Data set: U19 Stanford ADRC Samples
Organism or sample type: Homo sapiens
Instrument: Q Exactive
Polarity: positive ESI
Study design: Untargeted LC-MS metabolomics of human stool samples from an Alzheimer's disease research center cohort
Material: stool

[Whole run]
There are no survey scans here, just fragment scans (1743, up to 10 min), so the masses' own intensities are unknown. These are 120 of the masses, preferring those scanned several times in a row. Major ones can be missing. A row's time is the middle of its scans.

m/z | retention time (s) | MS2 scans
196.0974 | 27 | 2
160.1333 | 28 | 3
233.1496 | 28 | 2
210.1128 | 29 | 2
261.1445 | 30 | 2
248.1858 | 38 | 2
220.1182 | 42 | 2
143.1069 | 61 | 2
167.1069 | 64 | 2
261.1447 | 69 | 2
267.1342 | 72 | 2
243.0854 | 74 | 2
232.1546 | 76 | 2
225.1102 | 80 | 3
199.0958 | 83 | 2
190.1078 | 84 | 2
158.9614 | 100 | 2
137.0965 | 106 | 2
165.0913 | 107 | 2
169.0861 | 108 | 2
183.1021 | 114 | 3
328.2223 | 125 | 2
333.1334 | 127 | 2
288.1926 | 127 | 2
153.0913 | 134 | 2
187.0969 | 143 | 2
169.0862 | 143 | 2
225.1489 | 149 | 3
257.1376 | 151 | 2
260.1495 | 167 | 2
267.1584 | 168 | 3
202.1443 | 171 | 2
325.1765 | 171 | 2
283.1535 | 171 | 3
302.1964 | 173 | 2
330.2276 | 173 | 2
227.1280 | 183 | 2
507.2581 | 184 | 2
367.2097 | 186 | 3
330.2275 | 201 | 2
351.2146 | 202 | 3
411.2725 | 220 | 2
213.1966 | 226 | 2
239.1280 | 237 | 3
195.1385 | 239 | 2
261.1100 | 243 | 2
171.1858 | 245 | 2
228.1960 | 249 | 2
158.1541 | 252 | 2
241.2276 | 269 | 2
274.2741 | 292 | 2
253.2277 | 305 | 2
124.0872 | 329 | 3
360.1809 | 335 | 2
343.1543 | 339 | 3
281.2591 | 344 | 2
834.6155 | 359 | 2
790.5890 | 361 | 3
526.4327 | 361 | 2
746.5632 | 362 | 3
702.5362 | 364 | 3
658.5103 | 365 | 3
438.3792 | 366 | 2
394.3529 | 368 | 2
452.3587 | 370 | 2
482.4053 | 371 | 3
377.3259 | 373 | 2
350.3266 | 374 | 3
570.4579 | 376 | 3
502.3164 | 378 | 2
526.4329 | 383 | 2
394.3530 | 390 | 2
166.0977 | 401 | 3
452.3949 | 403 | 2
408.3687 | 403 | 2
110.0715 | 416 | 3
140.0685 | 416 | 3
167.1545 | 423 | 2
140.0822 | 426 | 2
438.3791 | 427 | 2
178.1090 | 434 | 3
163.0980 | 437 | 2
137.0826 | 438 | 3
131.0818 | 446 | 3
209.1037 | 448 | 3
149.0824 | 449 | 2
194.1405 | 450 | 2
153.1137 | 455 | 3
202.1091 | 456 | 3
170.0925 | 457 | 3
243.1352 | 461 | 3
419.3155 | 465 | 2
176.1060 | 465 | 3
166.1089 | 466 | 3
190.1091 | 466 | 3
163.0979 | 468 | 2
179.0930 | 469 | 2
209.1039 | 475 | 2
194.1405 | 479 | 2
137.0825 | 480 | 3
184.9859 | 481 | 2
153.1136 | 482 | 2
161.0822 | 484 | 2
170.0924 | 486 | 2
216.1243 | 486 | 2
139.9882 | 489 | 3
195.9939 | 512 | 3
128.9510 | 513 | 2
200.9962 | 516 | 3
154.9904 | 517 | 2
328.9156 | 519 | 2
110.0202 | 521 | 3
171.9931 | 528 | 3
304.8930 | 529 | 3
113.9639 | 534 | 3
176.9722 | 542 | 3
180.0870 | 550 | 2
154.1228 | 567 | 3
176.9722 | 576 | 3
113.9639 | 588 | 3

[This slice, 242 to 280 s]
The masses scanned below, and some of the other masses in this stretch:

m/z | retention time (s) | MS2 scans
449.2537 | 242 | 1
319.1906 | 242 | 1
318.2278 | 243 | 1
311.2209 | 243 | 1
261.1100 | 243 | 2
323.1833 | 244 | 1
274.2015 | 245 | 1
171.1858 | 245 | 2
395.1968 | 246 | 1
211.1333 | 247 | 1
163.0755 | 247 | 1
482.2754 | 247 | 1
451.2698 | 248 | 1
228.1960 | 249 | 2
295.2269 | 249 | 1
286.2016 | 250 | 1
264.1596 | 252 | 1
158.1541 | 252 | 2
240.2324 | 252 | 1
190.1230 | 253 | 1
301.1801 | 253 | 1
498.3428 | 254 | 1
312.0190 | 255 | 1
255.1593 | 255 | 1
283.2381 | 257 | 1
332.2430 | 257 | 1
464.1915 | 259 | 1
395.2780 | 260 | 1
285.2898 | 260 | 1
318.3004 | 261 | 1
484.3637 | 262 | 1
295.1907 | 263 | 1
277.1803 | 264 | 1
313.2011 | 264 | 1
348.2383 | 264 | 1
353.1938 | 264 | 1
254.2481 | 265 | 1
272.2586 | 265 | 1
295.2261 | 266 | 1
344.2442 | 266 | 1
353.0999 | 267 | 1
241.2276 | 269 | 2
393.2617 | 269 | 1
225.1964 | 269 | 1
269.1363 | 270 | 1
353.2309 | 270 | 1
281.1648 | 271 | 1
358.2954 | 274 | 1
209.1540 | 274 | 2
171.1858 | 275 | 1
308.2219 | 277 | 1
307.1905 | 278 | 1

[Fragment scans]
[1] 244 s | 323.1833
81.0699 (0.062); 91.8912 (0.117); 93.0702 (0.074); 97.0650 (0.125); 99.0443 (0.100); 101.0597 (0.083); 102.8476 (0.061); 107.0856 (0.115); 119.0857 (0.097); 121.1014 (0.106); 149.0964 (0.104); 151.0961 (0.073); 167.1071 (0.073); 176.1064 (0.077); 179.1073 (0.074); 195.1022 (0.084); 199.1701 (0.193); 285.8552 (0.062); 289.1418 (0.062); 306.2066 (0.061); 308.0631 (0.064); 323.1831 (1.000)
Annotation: Ion C16H28NaO5+, likely [M+Na]+ of C16H28O5; structure open. This ion alone may not settle the call. Confidence 0.91.
Fragment ions:
81.0699 C6H9+
93.0702 C7H9+
97.0650 C6H9O+
99.0443 C5H7O2+
101.0597 C5H9O2+
107.0856 C8H11+
119.0857 C9H11+
121.1014 C9H13+
149.0964 C10H13O+
151.0961 C6H15O4+ loss of C10H13NaO
167.1071 C10H15O2+ loss of C6H13NaO3
179.1073 C11H15O2+
195.1022 C11H15O3+
199.1701 C12H23O2+ loss of C4H5NaO3
323.1831 C16H28NaO5+ precursor

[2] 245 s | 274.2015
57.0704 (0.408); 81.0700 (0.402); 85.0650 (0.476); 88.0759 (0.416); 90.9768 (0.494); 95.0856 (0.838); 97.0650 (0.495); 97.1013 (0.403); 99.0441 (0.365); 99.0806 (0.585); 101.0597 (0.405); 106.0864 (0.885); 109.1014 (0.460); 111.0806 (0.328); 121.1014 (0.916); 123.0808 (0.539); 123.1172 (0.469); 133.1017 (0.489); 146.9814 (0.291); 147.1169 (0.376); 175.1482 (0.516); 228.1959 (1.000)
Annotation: Composition C14H28NO4+; not identified further. Confidence 0.99.
Fragment ions:
57.0704 C4H9+
81.0700 C6H9+ loss of C8H19NO4
85.0650 C5H9O+ loss of C9H19NO3
95.0856 C7H11+ loss of C7H17NO4
97.0650 C6H9O+ loss of C8H19NO3
97.1013 C7H13+ loss of C7H15NO4
99.0441 C5H7O2+ loss of C9H21NO2
99.0806 C6H11O+ loss of C8H17NO3
101.0597 C5H9O2+ loss of C9H19NO2
109.1014 C8H13+ loss of C6H15NO4
111.0806 C7H11O+ loss of C7H17NO3
121.1014 C9H13+
123.0808 C8H11O+
123.1172 C9H15+ loss of C5H13NO4
133.1017 C10H13+
147.1169 C11H15+
175.1482 C13H19+
228.1959 C13H26NO2+ loss of CH2O2

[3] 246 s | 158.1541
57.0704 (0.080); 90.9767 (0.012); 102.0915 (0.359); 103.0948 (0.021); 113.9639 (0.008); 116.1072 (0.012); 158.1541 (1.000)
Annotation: Ion C9H20NO+, likely [M+H]+ of C9H19NO; structure open. Confidence 0.98.
Fragment ions:
57.0704 C4H9+ loss of C5H11NO
102.0915 C5H12NO+ loss of C4H8
158.1541 C9H20NO+ precursor

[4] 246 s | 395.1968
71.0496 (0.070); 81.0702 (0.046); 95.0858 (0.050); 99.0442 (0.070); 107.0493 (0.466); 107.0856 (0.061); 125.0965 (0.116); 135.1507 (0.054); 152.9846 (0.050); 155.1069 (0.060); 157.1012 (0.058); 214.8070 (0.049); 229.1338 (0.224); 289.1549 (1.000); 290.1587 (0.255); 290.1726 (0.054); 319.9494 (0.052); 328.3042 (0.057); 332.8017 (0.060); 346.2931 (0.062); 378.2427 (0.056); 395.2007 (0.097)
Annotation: Ion C23H27N2O4+, likely [M+H]+ of C23H26N2O4; structure open. Confidence 0.91.
Fragment ions:
71.0496 C4H7O+
81.0702 C6H9+
95.0858 C7H11+
99.0442 C5H7O2+
107.0493 C7H7O+
107.0856 C8H11+
125.0965 C8H13O+
155.1069 C9H15O2+
157.1012 C12H13+
229.1338 C14H17N2O+ loss of C9H10O3
289.1549 C16H21N2O3+ loss of C7H6O
395.2007 C23H27N2O4+ precursor

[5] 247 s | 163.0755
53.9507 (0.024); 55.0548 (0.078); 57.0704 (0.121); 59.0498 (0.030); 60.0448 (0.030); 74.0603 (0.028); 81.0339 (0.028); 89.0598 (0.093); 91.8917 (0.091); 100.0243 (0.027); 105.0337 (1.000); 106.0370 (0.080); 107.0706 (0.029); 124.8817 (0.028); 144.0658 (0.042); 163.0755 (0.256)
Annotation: Composition C10H11O2+; not identified further. Confidence 1.00.
Fragment ions:
55.0548 C4H7+ loss of C6H4O2
105.0337 C7H5O+ loss of C3H6O
163.0755 C10H11O2+ precursor
Candidates for C10H10O2 [M+H]+, with the chance of each:
Benzoylacetone, CC(=O)CC(=O)c1ccccc1: 0.14
Allyl benzoate, C=CCOC(=O)c1ccccc1: 0.10
not listed: 0.76

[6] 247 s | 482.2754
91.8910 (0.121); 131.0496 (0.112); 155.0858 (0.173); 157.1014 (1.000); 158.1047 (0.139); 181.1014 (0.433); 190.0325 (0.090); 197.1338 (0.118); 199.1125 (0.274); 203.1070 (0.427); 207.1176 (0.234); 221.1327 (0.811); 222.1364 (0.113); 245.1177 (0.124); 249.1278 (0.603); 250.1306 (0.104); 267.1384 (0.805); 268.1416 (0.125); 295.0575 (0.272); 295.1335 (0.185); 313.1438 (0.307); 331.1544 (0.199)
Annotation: Ion C25H40NO8+, likely [M+NH4]+ of C25H36O8; structure open. Confidence 0.96.
Fragment ions:
131.0496 C9H7O+
155.0858 C12H11+
157.1014 C12H13+
181.1014 C14H13+
197.1338 C15H17+
199.1125 C14H15O+
203.1070 C13H15O2+
207.1176 C16H15+
221.1327 C17H17+
245.1177 C15H17O3+
249.1278 C18H17O+

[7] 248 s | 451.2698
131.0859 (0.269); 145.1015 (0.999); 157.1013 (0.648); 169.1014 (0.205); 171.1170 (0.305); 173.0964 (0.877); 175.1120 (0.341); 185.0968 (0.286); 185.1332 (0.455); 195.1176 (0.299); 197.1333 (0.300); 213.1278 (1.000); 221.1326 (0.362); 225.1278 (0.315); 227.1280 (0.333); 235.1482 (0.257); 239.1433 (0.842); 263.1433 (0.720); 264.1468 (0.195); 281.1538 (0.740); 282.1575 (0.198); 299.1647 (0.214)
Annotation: Ion C25H39O7+, likely [M+H]+ of C25H38O7; structure open. Confidence 0.94.
Fragment ions:
131.0859 C10H11+
145.1015 C11H13+
157.1013 C12H13+
169.1014 C13H13+
171.1170 C13H15+
173.0964 C12H13O+
175.1120 C12H15O+
185.0968 C13H13O+
185.1332 C14H17+
195.1176 C15H15+
197.1333 C15H17+
213.1278 C15H17O+
221.1326 C17H17+
225.1278 C16H17O+
227.1280 C12H19O4+
235.1482 C18H19+
239.1433 C17H19O+

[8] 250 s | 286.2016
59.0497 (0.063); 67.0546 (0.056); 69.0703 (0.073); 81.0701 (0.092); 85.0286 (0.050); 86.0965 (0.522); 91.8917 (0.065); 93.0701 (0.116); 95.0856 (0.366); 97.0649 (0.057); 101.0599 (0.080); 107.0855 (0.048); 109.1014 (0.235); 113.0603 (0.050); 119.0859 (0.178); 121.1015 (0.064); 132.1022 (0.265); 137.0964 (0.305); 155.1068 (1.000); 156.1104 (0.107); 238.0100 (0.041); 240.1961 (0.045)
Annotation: Composition C15H28NO4+; not identified further. Confidence 1.00. Likely class: Carboxylic acids and derivatives.
Fragment ions:
59.0497 C3H7O+
67.0546 C5H7+
69.0703 C5H9+
81.0701 C6H9+
85.0286 C4H5O2+
86.0965 C5H12N+
93.0701 C7H9+ loss of C8H19NO4
95.0856 C7H11+ loss of C8H17NO4
97.0649 C6H9O+ loss of C9H19NO3
101.0599 C5H9O2+ loss of C10H19NO2
107.0855 C8H11+ loss of C7H17NO4
109.1014 C8H13+ loss of C7H15NO4
113.0603 C6H9O2+ loss of C9H19NO2
119.0859 C9H11+
121.1015 C9H13+ loss of C6H15NO4
132.1022 C6H14NO2+ loss of C9H14O2
137.0964 C9H13O+ loss of C6H15NO3
155.1068 C9H15O2+ loss of C6H13NO2
240.1961 C14H26NO2+ loss of CH2O2

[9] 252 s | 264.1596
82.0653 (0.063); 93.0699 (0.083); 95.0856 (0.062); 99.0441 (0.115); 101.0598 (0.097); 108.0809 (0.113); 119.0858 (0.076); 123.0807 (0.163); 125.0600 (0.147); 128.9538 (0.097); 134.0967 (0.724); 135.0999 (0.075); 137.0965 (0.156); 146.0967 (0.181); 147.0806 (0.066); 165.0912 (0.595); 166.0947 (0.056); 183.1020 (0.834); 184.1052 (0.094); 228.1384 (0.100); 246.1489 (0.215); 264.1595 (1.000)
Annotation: Composition C15H22NO3+; not identified further. Confidence 0.99.
Fragment ions:
82.0653 C5H8N+ loss of C10H14O3
93.0699 C7H9+ loss of C8H13NO3
95.0856 C7H11+ loss of C8H11NO3
99.0441 C5H7O2+ loss of C10H15NO
101.0598 C5H9O2+ loss of C10H13NO
108.0809 C7H10N+ loss of C8H12O3
119.0858 C9H11+ loss of C6H11NO3
123.0807 C8H11O+ loss of C7H11NO2
125.0600 C7H9O2+ loss of C8H13NO
134.0967 C9H12N+ loss of C6H10O3
137.0965 C9H13O+ loss of C6H9NO2
146.0967 C10H12N+ loss of C5H10O3
147.0806 C10H11O+ loss of C5H11NO2
165.0912 C10H13O2+ loss of C5H9NO
183.1020 C10H15O3+ loss of C5H7N
228.1384 C15H18NO+ loss of 2 H2O
246.1489 C15H20NO2+ loss of H2O
264.1595 C15H22NO3+ precursor

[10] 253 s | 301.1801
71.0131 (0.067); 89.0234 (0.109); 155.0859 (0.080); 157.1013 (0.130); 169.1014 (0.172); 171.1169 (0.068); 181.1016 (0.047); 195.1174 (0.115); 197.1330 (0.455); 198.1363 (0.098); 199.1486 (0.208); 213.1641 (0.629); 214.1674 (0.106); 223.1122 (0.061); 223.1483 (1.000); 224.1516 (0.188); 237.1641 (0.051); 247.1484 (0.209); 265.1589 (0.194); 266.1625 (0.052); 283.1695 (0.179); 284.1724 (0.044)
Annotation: Composition C19H25O3+; not identified further. Confidence 1.00.
Fragment ions:
71.0131 C3H3O2+
89.0234 C3H5O3+
155.0859 C12H11+ loss of C7H14O3
157.1013 C12H13+ loss of C7H12O3
169.1014 C13H13+ loss of C6H12O3
171.1169 C13H15+ loss of C6H10O3
181.1016 C14H13+ loss of C5H12O3
195.1174 C15H15+ loss of C4H10O3
197.1330 C15H17+ loss of C4H8O3
199.1486 C15H19+ loss of C4H6O3
213.1641 C16H21+ loss of C3H4O3
223.1122 C16H15O+
223.1483 C17H19+ loss of C2H6O3
237.1641 C18H21+ loss of CH2O2 + H2O
247.1484 C19H19+ loss of 3 H2O
265.1589 C19H21O+ loss of 2 H2O
283.1695 C19H23O2+ loss of H2O

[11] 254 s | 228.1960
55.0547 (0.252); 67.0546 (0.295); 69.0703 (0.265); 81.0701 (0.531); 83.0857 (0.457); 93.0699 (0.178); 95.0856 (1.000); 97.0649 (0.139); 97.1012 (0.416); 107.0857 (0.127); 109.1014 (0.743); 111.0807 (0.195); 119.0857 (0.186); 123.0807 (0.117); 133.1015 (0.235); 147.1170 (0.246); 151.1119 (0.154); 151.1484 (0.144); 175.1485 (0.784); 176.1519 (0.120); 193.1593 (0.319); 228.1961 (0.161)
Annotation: Composition C13H26NO2+; not identified further. Confidence 1.00. Likely class: Fatty Acyls.
Fragment ions:
55.0547 C4H7+ loss of C9H19NO2
67.0546 C5H7+ loss of C8H19NO2
69.0703 C5H9+ loss of C8H17NO2
81.0701 C6H9+ loss of C7H17NO2
83.0857 C6H11+ loss of C7H15NO2
93.0699 C7H9+
95.0856 C7H11+ loss of C6H15NO2
97.0649 C6H9O+ loss of C7H17NO
97.1012 C7H13+ loss of C6H13NO2
107.0857 C8H11+
109.1014 C8H13+ loss of C5H13NO2
111.0807 C7H11O+ loss of C6H15NO
119.0857 C9H11+
123.0807 C8H11O+
133.1015 C10H13+
147.1170 C11H15+
151.1119 C10H15O+
151.1484 C11H19+ loss of C2H7NO2
175.1485 C13H19+ loss of 2 H2O + NH3
193.1593 C13H21O+ loss of H2O + NH3
228.1961 C13H26NO2+ precursor

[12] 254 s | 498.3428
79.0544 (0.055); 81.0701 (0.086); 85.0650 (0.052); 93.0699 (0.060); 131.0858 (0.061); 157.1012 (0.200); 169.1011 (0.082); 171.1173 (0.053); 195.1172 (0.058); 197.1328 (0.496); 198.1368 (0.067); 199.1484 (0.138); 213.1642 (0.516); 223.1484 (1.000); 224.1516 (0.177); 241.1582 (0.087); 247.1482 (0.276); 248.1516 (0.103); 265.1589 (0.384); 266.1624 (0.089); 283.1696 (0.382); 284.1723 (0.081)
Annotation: Ion C27H48NO7+, likely [M+NH4]+ of C27H44O7; structure open. Confidence 0.93.
Fragment ions:
79.0544 C6H7+
81.0701 C6H9+
85.0650 C5H9O+
93.0699 C7H9+
131.0858 C10H11+
157.1012 C12H13+
169.1011 C13H13+
171.1173 C13H15+
195.1172 C15H15+
197.1328 C15H17+
199.1484 C15H19+
213.1642 C16H21+
223.1484 C17H19+
241.1582 C17H21O+
247.1482 C19H19+
265.1589 C19H21O+

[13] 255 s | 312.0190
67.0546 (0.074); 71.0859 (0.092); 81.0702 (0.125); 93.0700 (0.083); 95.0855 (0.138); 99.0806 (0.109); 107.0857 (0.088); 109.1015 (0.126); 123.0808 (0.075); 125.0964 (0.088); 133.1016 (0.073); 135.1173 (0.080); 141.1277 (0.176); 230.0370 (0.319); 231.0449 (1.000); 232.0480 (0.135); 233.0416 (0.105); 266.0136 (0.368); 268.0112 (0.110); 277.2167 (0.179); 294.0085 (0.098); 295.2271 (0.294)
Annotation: Tentatively 4`-Hydroxy Diclofenac, O=C(O)Cc1ccccc1Nc1c(Cl)cc(O)cc1Cl (C14H11Cl2NO3, [M+H]+). Confidence 0.68. Likely class: Benzene and substituted derivatives.
Fragment ions:
67.0546 C5H7+
81.0702 C6H9+
93.0700 C7H9+
107.0857 C8H11+
123.0808 C8H11O+ loss of C6HCl2NO2
230.0370 C13H9ClNO+ loss of CH3ClO2
231.0449 C13H10ClNO+•
266.0136 C13H10Cl2NO+ loss of CH2O2
294.0085 C14H10Cl2NO2+ loss of H2O
Candidates for C14H11Cl2NO3 [M+H]+, with the chance of each:
4`-Hydroxy Diclofenac, O=C(O)Cc1ccccc1Nc1c(Cl)cc(O)cc1Cl: 0.68
5-Hydroxy Diclofenac, O=C(O)Cc1cc(O)ccc1Nc1c(Cl)cccc1Cl: 0.09
3'-hydroxydiclofenac, O=C(O)Cc1ccccc1Nc1c(Cl)ccc(O)c1Cl: 0.07
not listed: 0.16

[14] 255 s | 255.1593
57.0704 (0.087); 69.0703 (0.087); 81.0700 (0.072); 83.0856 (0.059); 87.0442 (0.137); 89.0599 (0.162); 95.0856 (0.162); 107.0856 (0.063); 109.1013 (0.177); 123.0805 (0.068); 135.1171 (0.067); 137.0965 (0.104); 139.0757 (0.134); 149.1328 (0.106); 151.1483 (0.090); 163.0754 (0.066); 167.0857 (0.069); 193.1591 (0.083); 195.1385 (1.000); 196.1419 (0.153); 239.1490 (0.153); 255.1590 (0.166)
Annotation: Composition C14H23O4+; not identified further. Possibly formed in the source. Confidence 0.99.
Fragment ions:
57.0704 C4H9+ loss of C10H14O4
69.0703 C5H9+ loss of C9H14O4
81.0700 C6H9+ loss of C8H14O4
83.0856 C6H11+ loss of C8H12O4
87.0442 C4H7O2+ loss of C10H16O2
95.0856 C7H11+ loss of C7H12O4
107.0856 C8H11+ loss of C6H12O4
109.1013 C8H13+ loss of C6H10O4
123.0805 C8H11O+ loss of C6H12O3
135.1171 C10H15+ loss of C4H8O4
137.0965 C9H13O+ loss of C5H10O3
139.0757 C8H11O2+ loss of C6H12O2
149.1328 C11H17+ loss of C3H6O4
151.1483 C11H19+ loss of C3H4O4
167.0857 C13H11+
193.1591 C13H21O+ loss of CH2O3
195.1385 C12H19O2+ loss of C2H4O2
255.1590 C14H23O4+ precursor

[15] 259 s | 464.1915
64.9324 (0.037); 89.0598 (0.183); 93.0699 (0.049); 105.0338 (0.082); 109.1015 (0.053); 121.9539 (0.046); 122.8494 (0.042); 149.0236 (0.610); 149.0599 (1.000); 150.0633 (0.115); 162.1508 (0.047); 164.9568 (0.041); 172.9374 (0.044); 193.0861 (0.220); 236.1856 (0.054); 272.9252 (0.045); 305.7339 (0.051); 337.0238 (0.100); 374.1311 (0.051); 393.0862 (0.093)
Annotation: Ion C23H30NO9+, likely [M+NH4]+ of C23H26O9; structure open. Confidence 0.96. Likely class: Benzene and substituted derivatives.
Fragment ions:
89.0598 C4H9O2+
93.0699 C7H9+
105.0338 C7H5O+
109.1015 C8H13+
149.0236 C8H5O3+
149.0599 C9H9O2+
193.0861 C11H13O3+
Candidates for C23H26O9 [M+NH4]+, with the chance of each:
O=C(OCCOCCOC(=O)c1ccccc1C(=O)OCCOCCO)c1ccccc1 (in silico): 0.23
not listed: 0.77

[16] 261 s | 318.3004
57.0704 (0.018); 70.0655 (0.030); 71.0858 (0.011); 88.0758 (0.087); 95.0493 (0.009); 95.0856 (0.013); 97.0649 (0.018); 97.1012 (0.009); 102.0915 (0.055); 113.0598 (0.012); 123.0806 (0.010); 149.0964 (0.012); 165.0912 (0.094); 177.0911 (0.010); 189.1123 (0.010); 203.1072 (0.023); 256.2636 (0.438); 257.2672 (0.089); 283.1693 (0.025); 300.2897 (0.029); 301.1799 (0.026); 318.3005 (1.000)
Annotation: Composition C18H40NO3+; not identified further. Confidence 0.96.
Fragment ions:
57.0704 C4H9+
70.0655 C4H8N+
88.0758 C4H10NO+
97.0649 C6H9O+
102.0915 C5H12NO+
256.2636 C16H34NO+ loss of C2H6O2
300.2897 C18H38NO2+ loss of H2O
318.3005 C18H40NO3+ precursor

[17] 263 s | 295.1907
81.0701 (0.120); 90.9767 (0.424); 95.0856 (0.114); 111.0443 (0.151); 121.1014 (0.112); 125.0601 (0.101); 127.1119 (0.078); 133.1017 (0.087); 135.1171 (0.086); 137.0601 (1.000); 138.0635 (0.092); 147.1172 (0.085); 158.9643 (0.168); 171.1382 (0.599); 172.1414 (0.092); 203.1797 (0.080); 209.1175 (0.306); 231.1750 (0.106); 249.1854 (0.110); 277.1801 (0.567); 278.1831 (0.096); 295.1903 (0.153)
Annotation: Composition C17H27O4+; not identified further. Confidence 0.99.
Fragment ions:
81.0701 C6H9+
95.0856 C7H11+
111.0443 C6H7O2+ loss of C11H20O2
121.1014 C9H13+ loss of C8H14O4
125.0601 C7H9O2+ loss of C10H18O2
127.1119 C8H15O+ loss of C9H12O3
133.1017 C10H13+ loss of C7H14O4
135.1171 C10H15+ loss of C7H12O4
137.0601 C8H9O2+ loss of C9H18O2
147.1172 C11H15+ loss of C6H12O4
171.1382 C10H19O2+ loss of C7H8O2
203.1797 C15H23+ loss of C2H4O4
209.1175 C12H17O3+ loss of C5H10O
231.1750 C16H23O+ loss of CH2O2 + H2O
249.1854 C16H25O2+ loss of CH2O2
277.1801 C17H25O3+ loss of H2O
295.1903 C17H27O4+ precursor

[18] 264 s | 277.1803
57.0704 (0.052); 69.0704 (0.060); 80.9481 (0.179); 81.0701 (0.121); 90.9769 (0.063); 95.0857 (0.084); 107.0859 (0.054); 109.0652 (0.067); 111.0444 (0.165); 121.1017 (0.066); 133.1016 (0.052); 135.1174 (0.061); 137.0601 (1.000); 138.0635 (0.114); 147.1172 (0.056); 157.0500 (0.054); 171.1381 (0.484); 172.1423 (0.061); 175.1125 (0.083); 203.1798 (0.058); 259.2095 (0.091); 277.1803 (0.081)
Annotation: Composition C17H25O3+; not identified further. Confidence 1.00.
Fragment ions:
57.0704 C4H9+
69.0704 C5H9+
81.0701 C6H9+ loss of C11H16O3
95.0857 C7H11+ loss of C10H14O3
107.0859 C8H11+ loss of C9H14O3
109.0652 C7H9O+ loss of C10H16O2
111.0444 C6H7O2+ loss of C11H18O
121.1017 C9H13+ loss of C8H12O3
133.1016 C10H13+ loss of C7H12O3
135.1174 C10H15+ loss of C7H10O3
137.0601 C8H9O2+ loss of C9H16O
147.1172 C11H15+ loss of C6H10O3
171.1381 C10H19O2+ loss of C7H6O
175.1125 C12H15O+ loss of C5H10O2
203.1798 C15H23+ loss of C2H2O3
277.1803 C17H25O3+ precursor
Candidates for C17H24O3 [M+H]+, with the chance of each:
shogaol, CCCCCC=CC(=O)CCc1ccc(O)c(OC)c1: 0.17
not listed: 0.83

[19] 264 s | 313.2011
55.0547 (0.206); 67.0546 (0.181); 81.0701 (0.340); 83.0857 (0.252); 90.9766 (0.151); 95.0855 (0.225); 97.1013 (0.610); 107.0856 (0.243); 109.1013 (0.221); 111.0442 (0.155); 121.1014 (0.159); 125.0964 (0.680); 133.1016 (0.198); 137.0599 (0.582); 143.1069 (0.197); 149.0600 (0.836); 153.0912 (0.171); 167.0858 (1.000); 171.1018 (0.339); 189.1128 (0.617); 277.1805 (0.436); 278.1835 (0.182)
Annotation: Tentative composition C17H29O5+. Confidence 0.77.
Fragment ions:
55.0547 C4H7+
67.0546 C5H7+
81.0701 C6H9+
83.0857 C6H11+
95.0855 C7H11+
97.1013 C7H13+
107.0856 C8H11+
109.1013 C8H13+
111.0442 C6H7O2+
121.1014 C9H13+ loss of C8H16O5
125.0964 C8H13O+ loss of C9H16O4
133.1016 C10H13+ loss of C7H16O5
137.0599 C8H9O2+ loss of C9H20O3
143.1069 C8H15O2+ loss of C9H14O3
149.0600 C9H9O2+
153.0912 C9H13O2+ loss of C8H16O3
167.0858 C13H11+
171.1018 C9H15O3+ loss of C8H14O2
189.1128 C9H17O4+ loss of C8H12O
277.1805 C17H25O3+ loss of 2 H2O

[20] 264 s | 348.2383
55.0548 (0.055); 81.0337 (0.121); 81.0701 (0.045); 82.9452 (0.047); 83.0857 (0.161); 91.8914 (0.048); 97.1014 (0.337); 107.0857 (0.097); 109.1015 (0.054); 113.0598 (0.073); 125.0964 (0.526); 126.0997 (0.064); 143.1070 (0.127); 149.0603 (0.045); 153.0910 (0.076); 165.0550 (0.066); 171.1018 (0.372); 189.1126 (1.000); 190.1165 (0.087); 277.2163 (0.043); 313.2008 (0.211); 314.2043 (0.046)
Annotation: Ion C17H34NO6+, likely [M+NH4]+ of C17H30O6; structure open. Confidence 0.95. Likely class: Fatty Acyls.
Fragment ions:
55.0548 C4H7+
81.0337 C5H5O+
81.0701 C6H9+
83.0857 C6H11+
97.1014 C7H13+
107.0857 C8H11+
109.1015 C8H13+
113.0598 C6H9O2+
125.0964 C8H13O+
143.1070 C8H15O2+
149.0603 C9H9O2+
153.0910 C9H13O2+
165.0550 C9H9O3+
171.1018 C9H15O3+ loss of C8H19NO3
189.1126 C9H17O4+ loss of C8H17NO2
313.2008 C17H29O5+ loss of H2O + NH3

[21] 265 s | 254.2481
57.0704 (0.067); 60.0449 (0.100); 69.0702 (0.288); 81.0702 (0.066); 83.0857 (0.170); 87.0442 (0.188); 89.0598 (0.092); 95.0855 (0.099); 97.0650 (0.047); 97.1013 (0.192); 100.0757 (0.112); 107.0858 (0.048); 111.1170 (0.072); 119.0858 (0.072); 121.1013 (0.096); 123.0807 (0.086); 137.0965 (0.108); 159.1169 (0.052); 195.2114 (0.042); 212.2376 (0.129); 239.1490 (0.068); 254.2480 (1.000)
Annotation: Composition C16H32NO+; not identified further. Confidence 1.00.
Fragment ions:
57.0704 C4H9+ loss of C12H23NO
60.0449 C2H6NO+ loss of C14H26
69.0702 C5H9+ loss of C11H23NO
81.0702 C6H9+ loss of C10H23NO
83.0857 C6H11+ loss of C10H21NO
95.0855 C7H11+ loss of C9H21NO
97.0650 C6H9O+ loss of C10H23N
97.1013 C7H13+ loss of C9H19NO
100.0757 C5H10NO+ loss of C11H22
107.0858 C8H11+
111.1170 C8H15+ loss of C8H17NO
119.0858 C9H11+
121.1013 C9H13+
123.0807 C8H11O+
137.0965 C9H13O+
195.2114 C14H27+ loss of C2H5NO
212.2376 C14H30N+ loss of C2H2O
254.2480 C16H32NO+ precursor
Candidates, with the chance of each:
N-(3-hydroxytetradecan-2-yl)acetamide, CCCCCCCCCCCC(O)C(C)NC(C)=O as [M+H-H2O]+: 0.18
N-[(Z)-tetradec-9-enyl]acetamide, CCCCC=CCCCCCCCCNC(C)=O as [M+H]+: 0.14
not listed: 0.68

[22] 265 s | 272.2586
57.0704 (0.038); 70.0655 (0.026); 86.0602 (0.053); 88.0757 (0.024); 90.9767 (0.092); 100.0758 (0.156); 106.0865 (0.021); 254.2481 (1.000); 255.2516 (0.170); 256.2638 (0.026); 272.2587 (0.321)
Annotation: Ion C16H34NO2+, likely [M+H]+ of C16H33NO2; structure open. Confidence 0.80.
Fragment ions:
86.0602 C4H8NO+ loss of C12H26O
100.0758 C5H10NO+ loss of C11H24O
254.2481 C16H32NO+ loss of H2O
272.2587 C16H34NO2+ precursor
Candidates for C16H33NO2 [M+H]+, with the chance of each:
CCCCCCCCCCCCN1CCOC(O)C1 (in silico): 0.11
not listed: 0.89

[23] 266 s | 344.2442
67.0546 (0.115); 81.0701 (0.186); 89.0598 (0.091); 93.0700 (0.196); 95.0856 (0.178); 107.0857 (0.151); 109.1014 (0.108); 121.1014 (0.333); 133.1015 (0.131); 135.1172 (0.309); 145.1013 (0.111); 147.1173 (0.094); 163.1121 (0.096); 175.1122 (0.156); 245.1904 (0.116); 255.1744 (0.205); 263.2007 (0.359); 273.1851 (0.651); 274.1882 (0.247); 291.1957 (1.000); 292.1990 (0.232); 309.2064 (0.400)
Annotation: Ion C18H34NO5+, likely [M+NH4]+ of C18H30O5; structure open. Confidence 0.99.
Fragment ions:
67.0546 C5H7+
81.0701 C6H9+
93.0700 C7H9+
95.0856 C7H11+
107.0857 C8H11+
109.1014 C8H13+
121.1014 C9H13+
133.1015 C10H13+
135.1172 C10H15+
145.1013 C11H13+
147.1173 C11H15+
163.1121 C11H15O+
175.1122 C12H15O+
245.1904 C17H25O+
255.1744 C18H23O+
263.2007 C17H27O2+
273.1851 C18H25O2+
291.1957 C18H27O3+ loss of 2 H2O + NH3
309.2064 C18H29O4+ loss of H2O + NH3

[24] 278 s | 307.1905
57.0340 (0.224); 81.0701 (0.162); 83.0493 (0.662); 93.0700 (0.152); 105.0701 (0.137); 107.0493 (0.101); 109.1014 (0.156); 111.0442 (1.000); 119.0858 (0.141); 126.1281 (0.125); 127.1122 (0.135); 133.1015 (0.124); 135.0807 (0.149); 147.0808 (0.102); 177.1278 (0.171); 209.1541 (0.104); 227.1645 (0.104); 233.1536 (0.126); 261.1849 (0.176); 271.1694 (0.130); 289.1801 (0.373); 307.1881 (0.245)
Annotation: Composition C18H27O4+; not identified further. Confidence 0.99.
Fragment ions:
57.0340 C3H5O+
81.0701 C6H9+
83.0493 C5H7O+
93.0700 C7H9+
105.0701 C8H9+
107.0493 C7H7O+
109.1014 C8H13+ loss of C10H14O4
111.0442 C6H7O2+ loss of C12H20O2
119.0858 C9H11+ loss of C9H16O4
127.1122 C8H15O+ loss of C10H12O3
133.1015 C10H13+ loss of C8H14O4
135.0807 C9H11O+ loss of C9H16O3
147.0808 C10H11O+ loss of C8H16O3
177.1278 C12H17O+ loss of C6H10O3
209.1541 C13H21O2+ loss of C5H6O2
227.1645 C13H23O3+ loss of C5H4O
233.1536 C15H21O2+ loss of C3H6O2
261.1849 C17H25O2+ loss of CH2O2
271.1694 C18H23O2+ loss of 2 H2O
289.1801 C18H25O3+ loss of H2O
307.1881 C18H27O4+ precursor

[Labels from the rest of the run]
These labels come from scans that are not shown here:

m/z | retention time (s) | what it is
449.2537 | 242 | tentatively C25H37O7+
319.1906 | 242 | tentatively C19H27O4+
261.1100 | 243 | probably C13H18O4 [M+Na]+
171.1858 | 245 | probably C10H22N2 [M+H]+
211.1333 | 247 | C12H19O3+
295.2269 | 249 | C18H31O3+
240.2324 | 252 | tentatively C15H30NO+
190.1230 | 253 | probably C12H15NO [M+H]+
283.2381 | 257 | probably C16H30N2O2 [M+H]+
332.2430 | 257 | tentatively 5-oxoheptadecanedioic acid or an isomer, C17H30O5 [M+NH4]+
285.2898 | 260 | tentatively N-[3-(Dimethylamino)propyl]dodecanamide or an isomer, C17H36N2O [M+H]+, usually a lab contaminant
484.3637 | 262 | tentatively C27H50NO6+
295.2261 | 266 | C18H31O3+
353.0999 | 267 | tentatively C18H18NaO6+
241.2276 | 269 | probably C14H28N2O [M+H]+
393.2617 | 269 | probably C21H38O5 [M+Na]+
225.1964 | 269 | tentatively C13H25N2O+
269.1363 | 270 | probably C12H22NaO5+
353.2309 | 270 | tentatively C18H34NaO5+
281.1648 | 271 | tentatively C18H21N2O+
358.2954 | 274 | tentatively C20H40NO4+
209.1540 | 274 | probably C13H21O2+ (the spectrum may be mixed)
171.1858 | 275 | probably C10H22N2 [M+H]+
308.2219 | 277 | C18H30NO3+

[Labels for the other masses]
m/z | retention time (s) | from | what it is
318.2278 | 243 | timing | probably [M+NH4]+ of the molecule that gives 323.1833 (C16H28O5)
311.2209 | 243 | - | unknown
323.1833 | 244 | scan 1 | probably C16H28O5 [M+Na]+
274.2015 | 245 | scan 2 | C14H28NO4+
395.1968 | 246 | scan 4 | probably C23H26N2O4 [M+H]+
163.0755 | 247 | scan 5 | C10H11O2+
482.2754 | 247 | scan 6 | probably C25H36O8 [M+NH4]+
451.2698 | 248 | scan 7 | probably C25H38O7 [M+H]+
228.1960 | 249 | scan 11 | C13H26NO2+
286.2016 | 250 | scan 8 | C15H28NO4+
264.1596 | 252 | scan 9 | C15H22NO3+
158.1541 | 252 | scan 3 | probably C9H19NO [M+H]+
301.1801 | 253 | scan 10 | C19H25O3+
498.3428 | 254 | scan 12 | probably C27H44O7 [M+NH4]+
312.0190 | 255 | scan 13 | tentatively 4`-Hydroxy Diclofenac, C14H11Cl2NO3 [M+H]+
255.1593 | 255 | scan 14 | C14H23O4+
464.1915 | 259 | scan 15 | probably C23H26O9 [M+NH4]+
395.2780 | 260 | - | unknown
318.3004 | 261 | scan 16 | C18H40NO3+
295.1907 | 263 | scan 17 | C17H27O4+
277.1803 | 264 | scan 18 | C17H25O3+
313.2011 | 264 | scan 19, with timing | probably [M+H-H2O]+ of the molecule that gives 348.2383 (C17H30O6)
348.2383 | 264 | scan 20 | probably C17H30O6 [M+NH4]+
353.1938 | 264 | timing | probably [M+Na]+ of the molecule that gives 348.2383 (C17H30O6)
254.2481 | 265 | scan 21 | C16H32NO+
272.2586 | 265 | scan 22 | probably C16H33NO2 [M+H]+
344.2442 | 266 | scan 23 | probably C18H30O5 [M+NH4]+
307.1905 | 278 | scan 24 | C18H27O4+

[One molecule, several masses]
- At 244 s, 2 masses probably come from one molecule, C16H28O5: 323.1833 [M+Na]+ and 318.2278 [M+NH4]+.
- At 264 s, 3 masses probably come from one molecule, C17H30O6: 348.2383 [M+NH4]+, 353.1938 [M+Na]+ and 313.2011 [M+H-H2O]+.